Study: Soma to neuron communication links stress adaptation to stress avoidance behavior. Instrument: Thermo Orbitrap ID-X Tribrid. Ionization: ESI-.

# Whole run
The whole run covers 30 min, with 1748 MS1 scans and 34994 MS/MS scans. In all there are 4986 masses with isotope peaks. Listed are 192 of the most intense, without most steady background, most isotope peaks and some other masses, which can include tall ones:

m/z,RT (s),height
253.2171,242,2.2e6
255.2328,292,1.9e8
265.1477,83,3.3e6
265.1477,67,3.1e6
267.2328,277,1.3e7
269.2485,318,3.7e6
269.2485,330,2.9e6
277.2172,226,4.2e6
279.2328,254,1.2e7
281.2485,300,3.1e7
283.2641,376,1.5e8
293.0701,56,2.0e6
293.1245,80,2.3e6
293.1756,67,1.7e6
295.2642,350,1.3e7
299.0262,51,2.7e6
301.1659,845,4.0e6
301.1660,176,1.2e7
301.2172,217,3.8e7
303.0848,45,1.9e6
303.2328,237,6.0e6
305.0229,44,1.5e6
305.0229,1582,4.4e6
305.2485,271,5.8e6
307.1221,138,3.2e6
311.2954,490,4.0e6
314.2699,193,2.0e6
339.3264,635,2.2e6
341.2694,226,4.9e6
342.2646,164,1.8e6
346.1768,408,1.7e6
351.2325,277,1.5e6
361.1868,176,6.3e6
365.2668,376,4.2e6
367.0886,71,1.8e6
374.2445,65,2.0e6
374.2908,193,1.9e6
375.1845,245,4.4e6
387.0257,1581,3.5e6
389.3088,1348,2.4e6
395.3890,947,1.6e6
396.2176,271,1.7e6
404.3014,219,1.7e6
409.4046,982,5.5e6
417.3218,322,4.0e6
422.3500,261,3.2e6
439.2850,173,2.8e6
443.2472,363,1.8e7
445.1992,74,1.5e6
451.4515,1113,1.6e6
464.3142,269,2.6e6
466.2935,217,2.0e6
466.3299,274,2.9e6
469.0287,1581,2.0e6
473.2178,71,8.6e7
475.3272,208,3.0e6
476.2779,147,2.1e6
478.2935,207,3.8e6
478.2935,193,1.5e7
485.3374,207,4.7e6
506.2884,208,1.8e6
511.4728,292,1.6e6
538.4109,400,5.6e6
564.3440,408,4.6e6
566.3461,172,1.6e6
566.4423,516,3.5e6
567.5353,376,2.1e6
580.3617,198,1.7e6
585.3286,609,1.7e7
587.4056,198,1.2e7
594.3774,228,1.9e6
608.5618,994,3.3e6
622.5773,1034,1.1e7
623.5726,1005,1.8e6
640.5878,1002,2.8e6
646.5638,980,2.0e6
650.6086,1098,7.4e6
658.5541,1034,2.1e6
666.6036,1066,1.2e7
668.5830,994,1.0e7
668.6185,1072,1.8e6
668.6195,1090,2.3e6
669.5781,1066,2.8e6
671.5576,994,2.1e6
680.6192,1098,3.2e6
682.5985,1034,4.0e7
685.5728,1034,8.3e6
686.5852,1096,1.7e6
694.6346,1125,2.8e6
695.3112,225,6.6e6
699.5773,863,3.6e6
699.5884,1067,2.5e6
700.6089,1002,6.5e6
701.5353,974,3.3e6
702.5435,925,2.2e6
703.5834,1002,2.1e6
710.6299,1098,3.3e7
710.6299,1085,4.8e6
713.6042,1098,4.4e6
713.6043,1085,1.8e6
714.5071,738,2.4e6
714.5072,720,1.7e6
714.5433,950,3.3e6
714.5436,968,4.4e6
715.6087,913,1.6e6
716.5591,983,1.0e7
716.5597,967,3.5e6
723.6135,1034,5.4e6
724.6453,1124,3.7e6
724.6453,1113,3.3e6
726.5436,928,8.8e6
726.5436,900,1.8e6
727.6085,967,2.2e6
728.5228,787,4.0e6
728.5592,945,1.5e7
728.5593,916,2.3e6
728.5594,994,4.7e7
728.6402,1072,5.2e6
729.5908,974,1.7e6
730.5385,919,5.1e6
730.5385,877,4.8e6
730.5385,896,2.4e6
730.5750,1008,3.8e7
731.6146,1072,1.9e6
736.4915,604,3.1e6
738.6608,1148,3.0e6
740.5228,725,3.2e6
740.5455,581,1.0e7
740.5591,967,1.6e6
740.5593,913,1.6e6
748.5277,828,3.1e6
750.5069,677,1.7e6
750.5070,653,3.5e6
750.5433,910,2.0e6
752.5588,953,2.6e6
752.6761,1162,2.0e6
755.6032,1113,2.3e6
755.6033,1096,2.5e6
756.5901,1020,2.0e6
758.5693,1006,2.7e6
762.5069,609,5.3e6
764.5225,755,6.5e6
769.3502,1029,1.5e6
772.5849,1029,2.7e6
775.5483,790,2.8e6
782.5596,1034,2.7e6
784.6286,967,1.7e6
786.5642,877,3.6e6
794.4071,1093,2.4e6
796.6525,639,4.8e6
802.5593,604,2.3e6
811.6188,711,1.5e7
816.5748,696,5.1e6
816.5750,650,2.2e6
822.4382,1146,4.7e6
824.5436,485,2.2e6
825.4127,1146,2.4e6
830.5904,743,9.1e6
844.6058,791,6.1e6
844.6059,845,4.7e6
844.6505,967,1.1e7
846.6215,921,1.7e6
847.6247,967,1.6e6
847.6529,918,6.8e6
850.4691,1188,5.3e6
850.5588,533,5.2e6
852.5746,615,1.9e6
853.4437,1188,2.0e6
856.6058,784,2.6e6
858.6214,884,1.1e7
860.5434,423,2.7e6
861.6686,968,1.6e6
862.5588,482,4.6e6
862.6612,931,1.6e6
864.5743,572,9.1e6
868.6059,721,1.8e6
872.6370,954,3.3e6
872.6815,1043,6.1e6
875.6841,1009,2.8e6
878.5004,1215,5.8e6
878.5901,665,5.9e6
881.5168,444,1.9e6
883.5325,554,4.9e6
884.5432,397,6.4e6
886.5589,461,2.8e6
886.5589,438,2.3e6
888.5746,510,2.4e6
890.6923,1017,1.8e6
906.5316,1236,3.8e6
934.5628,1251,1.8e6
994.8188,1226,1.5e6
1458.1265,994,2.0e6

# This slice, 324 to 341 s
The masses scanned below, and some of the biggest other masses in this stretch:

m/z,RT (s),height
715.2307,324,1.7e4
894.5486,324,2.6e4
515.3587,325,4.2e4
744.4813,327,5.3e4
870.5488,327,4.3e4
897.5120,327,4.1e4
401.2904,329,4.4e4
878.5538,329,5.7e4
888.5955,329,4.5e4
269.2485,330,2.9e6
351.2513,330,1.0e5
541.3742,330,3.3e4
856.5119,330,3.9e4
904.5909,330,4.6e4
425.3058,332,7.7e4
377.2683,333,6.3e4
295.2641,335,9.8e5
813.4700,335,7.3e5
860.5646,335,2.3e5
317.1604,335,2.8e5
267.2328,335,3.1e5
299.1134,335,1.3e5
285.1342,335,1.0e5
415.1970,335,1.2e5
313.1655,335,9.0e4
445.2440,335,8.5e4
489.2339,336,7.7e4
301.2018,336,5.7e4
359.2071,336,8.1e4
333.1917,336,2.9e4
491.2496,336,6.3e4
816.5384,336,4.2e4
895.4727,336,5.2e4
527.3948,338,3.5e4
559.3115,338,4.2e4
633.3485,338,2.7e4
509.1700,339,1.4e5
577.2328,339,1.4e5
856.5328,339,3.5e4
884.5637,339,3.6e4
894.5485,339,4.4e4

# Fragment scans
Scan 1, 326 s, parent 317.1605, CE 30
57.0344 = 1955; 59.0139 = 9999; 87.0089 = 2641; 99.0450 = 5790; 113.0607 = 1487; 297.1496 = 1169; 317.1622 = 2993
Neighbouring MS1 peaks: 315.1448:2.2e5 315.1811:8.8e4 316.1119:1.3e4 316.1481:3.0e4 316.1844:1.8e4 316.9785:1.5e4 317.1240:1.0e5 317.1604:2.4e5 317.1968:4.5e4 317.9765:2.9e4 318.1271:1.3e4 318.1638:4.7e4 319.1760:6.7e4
Composition C15H25O7-; not identified further.
Assigned peaks:
  57.0344 C3H5O-
  59.0139 C2H3O2-
  87.0089 C3H3O3-
  99.0450 C5H7O2-
  113.0607 C6H9O2-
  317.1622 C15H25O7- (precursor)

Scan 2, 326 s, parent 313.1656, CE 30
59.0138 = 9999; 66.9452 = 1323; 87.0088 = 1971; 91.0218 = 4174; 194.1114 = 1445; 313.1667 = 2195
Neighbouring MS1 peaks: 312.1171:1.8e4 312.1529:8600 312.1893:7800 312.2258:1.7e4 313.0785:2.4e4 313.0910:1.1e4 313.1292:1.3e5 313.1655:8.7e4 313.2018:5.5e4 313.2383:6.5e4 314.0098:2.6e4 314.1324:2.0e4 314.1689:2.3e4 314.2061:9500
Tentative composition C16H25O6-. This scan alone may not settle the call. The spectrum may be mixed.
Assigned peaks:
  59.0138 C2H3O2-
  87.0088 C3H3O3-
  313.1667 C16H25O6- (precursor)

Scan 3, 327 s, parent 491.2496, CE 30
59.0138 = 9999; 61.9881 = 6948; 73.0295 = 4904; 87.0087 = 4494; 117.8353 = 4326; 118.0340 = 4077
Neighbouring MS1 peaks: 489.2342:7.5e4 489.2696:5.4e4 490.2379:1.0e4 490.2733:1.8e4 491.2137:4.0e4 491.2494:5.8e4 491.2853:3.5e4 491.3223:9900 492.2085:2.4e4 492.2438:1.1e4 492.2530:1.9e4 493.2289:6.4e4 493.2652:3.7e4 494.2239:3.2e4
Tentative composition C23H39O11-. Another ion of the same compound would help confirm this. The spectrum may be mixed.
Assigned peaks:
  59.0138 C2H3O2-
  73.0295 C3H5O2-
  87.0087 C3H3O3-

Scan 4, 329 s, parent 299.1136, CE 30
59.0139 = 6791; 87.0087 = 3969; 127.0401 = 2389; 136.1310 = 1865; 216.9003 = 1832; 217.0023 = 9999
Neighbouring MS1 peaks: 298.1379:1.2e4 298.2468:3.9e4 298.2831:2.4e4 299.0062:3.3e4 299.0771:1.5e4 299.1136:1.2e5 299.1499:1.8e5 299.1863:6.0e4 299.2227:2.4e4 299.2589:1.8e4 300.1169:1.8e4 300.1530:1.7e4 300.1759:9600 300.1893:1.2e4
Tentative composition C14H19O7-. This scan alone may not settle the call. The spectrum may be mixed.

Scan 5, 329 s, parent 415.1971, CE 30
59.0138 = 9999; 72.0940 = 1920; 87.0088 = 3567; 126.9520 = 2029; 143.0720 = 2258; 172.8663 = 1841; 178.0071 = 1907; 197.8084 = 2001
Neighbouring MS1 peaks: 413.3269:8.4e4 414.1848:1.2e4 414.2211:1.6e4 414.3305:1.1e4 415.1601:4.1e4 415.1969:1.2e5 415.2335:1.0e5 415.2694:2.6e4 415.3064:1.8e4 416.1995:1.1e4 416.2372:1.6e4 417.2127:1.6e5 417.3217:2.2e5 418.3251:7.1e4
Tentative composition C20H31O9-. The spectrum may be mixed.
Assigned peaks:
  59.0138 C2H3O2-
  87.0088 C3H3O3-
  143.0720 C7H11O3-

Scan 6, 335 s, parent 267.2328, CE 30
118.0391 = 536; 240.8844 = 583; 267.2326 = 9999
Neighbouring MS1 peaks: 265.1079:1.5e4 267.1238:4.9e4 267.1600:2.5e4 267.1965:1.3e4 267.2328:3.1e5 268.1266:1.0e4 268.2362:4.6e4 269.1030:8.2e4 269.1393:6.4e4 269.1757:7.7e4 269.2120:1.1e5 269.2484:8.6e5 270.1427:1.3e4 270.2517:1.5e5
Composition C17H31O2-; not identified further. This scan alone may not settle the call.

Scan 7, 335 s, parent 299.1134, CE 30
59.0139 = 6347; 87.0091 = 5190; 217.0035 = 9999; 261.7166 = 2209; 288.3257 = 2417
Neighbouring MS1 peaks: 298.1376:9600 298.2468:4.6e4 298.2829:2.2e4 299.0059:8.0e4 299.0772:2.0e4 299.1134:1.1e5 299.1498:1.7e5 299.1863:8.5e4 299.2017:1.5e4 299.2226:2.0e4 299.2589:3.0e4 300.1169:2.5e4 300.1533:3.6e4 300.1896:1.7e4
Tentative composition C14H19O7-. This scan alone may not settle the call. The spectrum may be mixed.

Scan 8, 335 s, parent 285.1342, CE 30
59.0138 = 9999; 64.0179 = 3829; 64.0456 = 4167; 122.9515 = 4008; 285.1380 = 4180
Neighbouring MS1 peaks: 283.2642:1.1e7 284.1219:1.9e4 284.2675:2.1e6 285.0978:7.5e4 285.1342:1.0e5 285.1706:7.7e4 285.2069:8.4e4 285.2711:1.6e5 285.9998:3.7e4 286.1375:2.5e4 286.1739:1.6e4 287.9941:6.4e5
Composition C14H21O6-; not identified further. This scan alone may not settle the call. The spectrum may be mixed.

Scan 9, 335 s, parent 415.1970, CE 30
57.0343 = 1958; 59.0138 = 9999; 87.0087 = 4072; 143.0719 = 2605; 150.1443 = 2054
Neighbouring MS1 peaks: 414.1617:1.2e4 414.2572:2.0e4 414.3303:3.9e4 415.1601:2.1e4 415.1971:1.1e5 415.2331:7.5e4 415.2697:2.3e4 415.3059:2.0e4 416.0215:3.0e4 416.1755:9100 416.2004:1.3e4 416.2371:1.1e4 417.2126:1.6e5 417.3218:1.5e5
Composition C20H31O9-; not identified further. This scan alone may not settle the call. The spectrum may be mixed.
Assigned peaks:
  57.0343 C3H5O-
  59.0138 C2H3O2-
  87.0087 C3H3O3-
  143.0719 C7H11O3-

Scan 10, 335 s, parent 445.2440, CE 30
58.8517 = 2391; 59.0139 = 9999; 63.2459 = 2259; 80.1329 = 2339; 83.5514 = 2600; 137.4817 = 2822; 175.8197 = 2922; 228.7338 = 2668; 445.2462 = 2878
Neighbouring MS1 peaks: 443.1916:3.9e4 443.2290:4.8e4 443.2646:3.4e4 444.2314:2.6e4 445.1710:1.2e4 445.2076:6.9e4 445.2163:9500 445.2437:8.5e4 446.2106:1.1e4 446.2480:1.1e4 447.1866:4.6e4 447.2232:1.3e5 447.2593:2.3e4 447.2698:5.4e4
Tentative composition C22H37O9-. This scan alone may not settle the call. Some main peaks are unassigned, so the spectrum may be mixed. The spectrum may be mixed.

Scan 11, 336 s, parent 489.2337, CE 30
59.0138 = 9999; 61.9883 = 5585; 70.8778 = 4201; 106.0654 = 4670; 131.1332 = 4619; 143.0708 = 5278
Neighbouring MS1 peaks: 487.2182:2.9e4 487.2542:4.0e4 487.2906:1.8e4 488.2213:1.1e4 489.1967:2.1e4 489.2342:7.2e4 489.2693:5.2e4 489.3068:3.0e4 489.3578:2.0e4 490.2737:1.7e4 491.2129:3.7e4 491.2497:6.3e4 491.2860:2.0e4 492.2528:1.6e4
Tentative composition C23H37O11-. This scan alone may not settle the call. Some main peaks are unassigned, so the spectrum may be mixed. The spectrum may be mixed.

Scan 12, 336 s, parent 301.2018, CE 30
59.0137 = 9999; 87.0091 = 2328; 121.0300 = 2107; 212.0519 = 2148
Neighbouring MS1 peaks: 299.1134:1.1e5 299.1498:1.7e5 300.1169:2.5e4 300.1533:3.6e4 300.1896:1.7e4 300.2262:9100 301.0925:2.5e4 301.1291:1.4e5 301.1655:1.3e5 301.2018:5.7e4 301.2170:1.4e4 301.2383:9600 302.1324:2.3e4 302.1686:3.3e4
Tentative composition C16H29O5-. The spectrum may be mixed.
Assigned peaks:
  59.0137 C2H3O2-
  87.0091 C3H3O3-
  121.0300 C7H5O2-

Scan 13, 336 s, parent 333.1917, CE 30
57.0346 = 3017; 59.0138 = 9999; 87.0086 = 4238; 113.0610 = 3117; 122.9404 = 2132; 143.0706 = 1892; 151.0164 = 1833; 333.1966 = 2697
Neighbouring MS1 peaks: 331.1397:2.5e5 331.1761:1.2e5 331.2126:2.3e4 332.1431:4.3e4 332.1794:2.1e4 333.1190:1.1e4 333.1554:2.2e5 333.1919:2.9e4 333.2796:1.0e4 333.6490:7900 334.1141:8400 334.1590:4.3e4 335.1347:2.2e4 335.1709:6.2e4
Composition C16H29O7-; not identified further. This scan alone may not settle the call. The spectrum may be mixed.
Assigned peaks:
  57.0346 C3H5O-
  59.0138 C2H3O2-
  87.0086 C3H3O3-
  113.0610 C6H9O2-
  143.0706 C7H11O3-

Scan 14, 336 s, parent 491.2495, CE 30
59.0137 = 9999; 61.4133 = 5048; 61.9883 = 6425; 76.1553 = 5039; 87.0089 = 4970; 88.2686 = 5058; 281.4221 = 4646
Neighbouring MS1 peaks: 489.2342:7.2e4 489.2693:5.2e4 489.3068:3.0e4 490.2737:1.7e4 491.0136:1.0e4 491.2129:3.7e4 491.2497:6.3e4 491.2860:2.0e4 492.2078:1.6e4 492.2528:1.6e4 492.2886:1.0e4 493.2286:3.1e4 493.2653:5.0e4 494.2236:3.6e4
Tentative composition C23H39O11-. Another ion of the same compound would help confirm this. Some main peaks are unassigned, so the spectrum may be mixed. The spectrum may be mixed.

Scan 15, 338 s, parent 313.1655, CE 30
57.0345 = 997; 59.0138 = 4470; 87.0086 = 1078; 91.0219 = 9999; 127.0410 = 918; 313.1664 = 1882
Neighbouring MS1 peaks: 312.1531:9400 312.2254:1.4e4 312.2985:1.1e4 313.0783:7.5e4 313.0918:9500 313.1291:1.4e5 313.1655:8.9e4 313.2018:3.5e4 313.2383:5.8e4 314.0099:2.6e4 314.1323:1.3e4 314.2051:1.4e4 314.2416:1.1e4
Tentative composition C16H25O6-. This scan alone may not settle the call. The spectrum may be mixed.

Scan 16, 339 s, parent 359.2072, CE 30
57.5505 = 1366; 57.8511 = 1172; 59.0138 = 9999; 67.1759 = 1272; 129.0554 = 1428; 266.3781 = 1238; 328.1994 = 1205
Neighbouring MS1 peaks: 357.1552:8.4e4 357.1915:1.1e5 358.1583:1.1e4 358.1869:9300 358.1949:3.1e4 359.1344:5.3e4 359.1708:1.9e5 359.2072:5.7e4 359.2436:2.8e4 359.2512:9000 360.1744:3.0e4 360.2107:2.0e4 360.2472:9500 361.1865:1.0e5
Composition C18H31O7-; not identified further. The spectrum may be mixed.
Assigned peaks:
  59.0138 C2H3O2-
  129.0554 C6H9O3-

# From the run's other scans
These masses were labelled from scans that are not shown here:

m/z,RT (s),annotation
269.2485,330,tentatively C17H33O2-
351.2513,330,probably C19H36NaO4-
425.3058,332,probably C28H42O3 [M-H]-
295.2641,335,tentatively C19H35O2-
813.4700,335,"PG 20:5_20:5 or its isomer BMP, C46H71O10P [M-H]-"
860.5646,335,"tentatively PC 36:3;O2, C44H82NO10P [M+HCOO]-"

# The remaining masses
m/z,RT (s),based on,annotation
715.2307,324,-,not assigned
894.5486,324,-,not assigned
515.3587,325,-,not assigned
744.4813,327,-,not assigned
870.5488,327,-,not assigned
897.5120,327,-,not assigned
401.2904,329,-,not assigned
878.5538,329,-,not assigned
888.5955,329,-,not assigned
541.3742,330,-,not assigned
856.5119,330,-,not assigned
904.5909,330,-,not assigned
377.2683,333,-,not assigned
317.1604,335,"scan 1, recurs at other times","C15H25O7- (perhaps background, or a peak's tail)"
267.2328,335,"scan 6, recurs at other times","probably C17H31O2- (perhaps background, or a peak's tail)"
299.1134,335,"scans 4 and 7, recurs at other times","tentatively C14H19O7- (the spectrum may be mixed) (perhaps background, or a peak's tail)"
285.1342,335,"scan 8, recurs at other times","probably C14H21O6- (the spectrum may be mixed) (perhaps background, or a peak's tail)"
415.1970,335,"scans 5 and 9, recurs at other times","tentatively C20H31O9- (the spectrum may be mixed) (perhaps background, or a peak's tail)"
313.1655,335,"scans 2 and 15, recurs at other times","tentatively C16H25O6- (the spectrum may be mixed) (perhaps background, or a peak's tail)"
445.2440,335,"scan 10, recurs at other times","tentatively C22H37O9- (the spectrum may be mixed) (perhaps background, or a peak's tail)"
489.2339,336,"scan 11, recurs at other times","tentatively C23H37O11- (the spectrum may be mixed) (perhaps background, or a peak's tail)"
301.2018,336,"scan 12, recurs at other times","tentatively C16H29O5- (the spectrum may be mixed) (perhaps background, or a peak's tail)"
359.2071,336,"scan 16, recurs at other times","C18H31O7- (the spectrum may be mixed) (perhaps background, or a peak's tail)"
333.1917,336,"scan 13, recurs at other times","probably C16H29O7- (the spectrum may be mixed) (perhaps background, or a peak's tail)"
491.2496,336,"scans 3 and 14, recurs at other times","tentatively C23H39O11- (the spectrum may be mixed) (perhaps background, or a peak's tail)"
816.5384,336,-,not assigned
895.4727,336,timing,probably [M-H+CH3COONa]- of the molecule that gives 813.4700 (PG 20:5_20:5 or its isomer BMP)
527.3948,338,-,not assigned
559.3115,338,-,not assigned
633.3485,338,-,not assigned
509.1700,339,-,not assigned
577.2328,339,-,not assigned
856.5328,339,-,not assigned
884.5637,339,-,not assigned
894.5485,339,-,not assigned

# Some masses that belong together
- At 335 s, 2 masses probably come from one molecule, PG 20:5_20:5 or its isomer BMP (C46H71O10P): 813.4700 [M-H]- and 895.4727 [M-H+CH3COONa]-.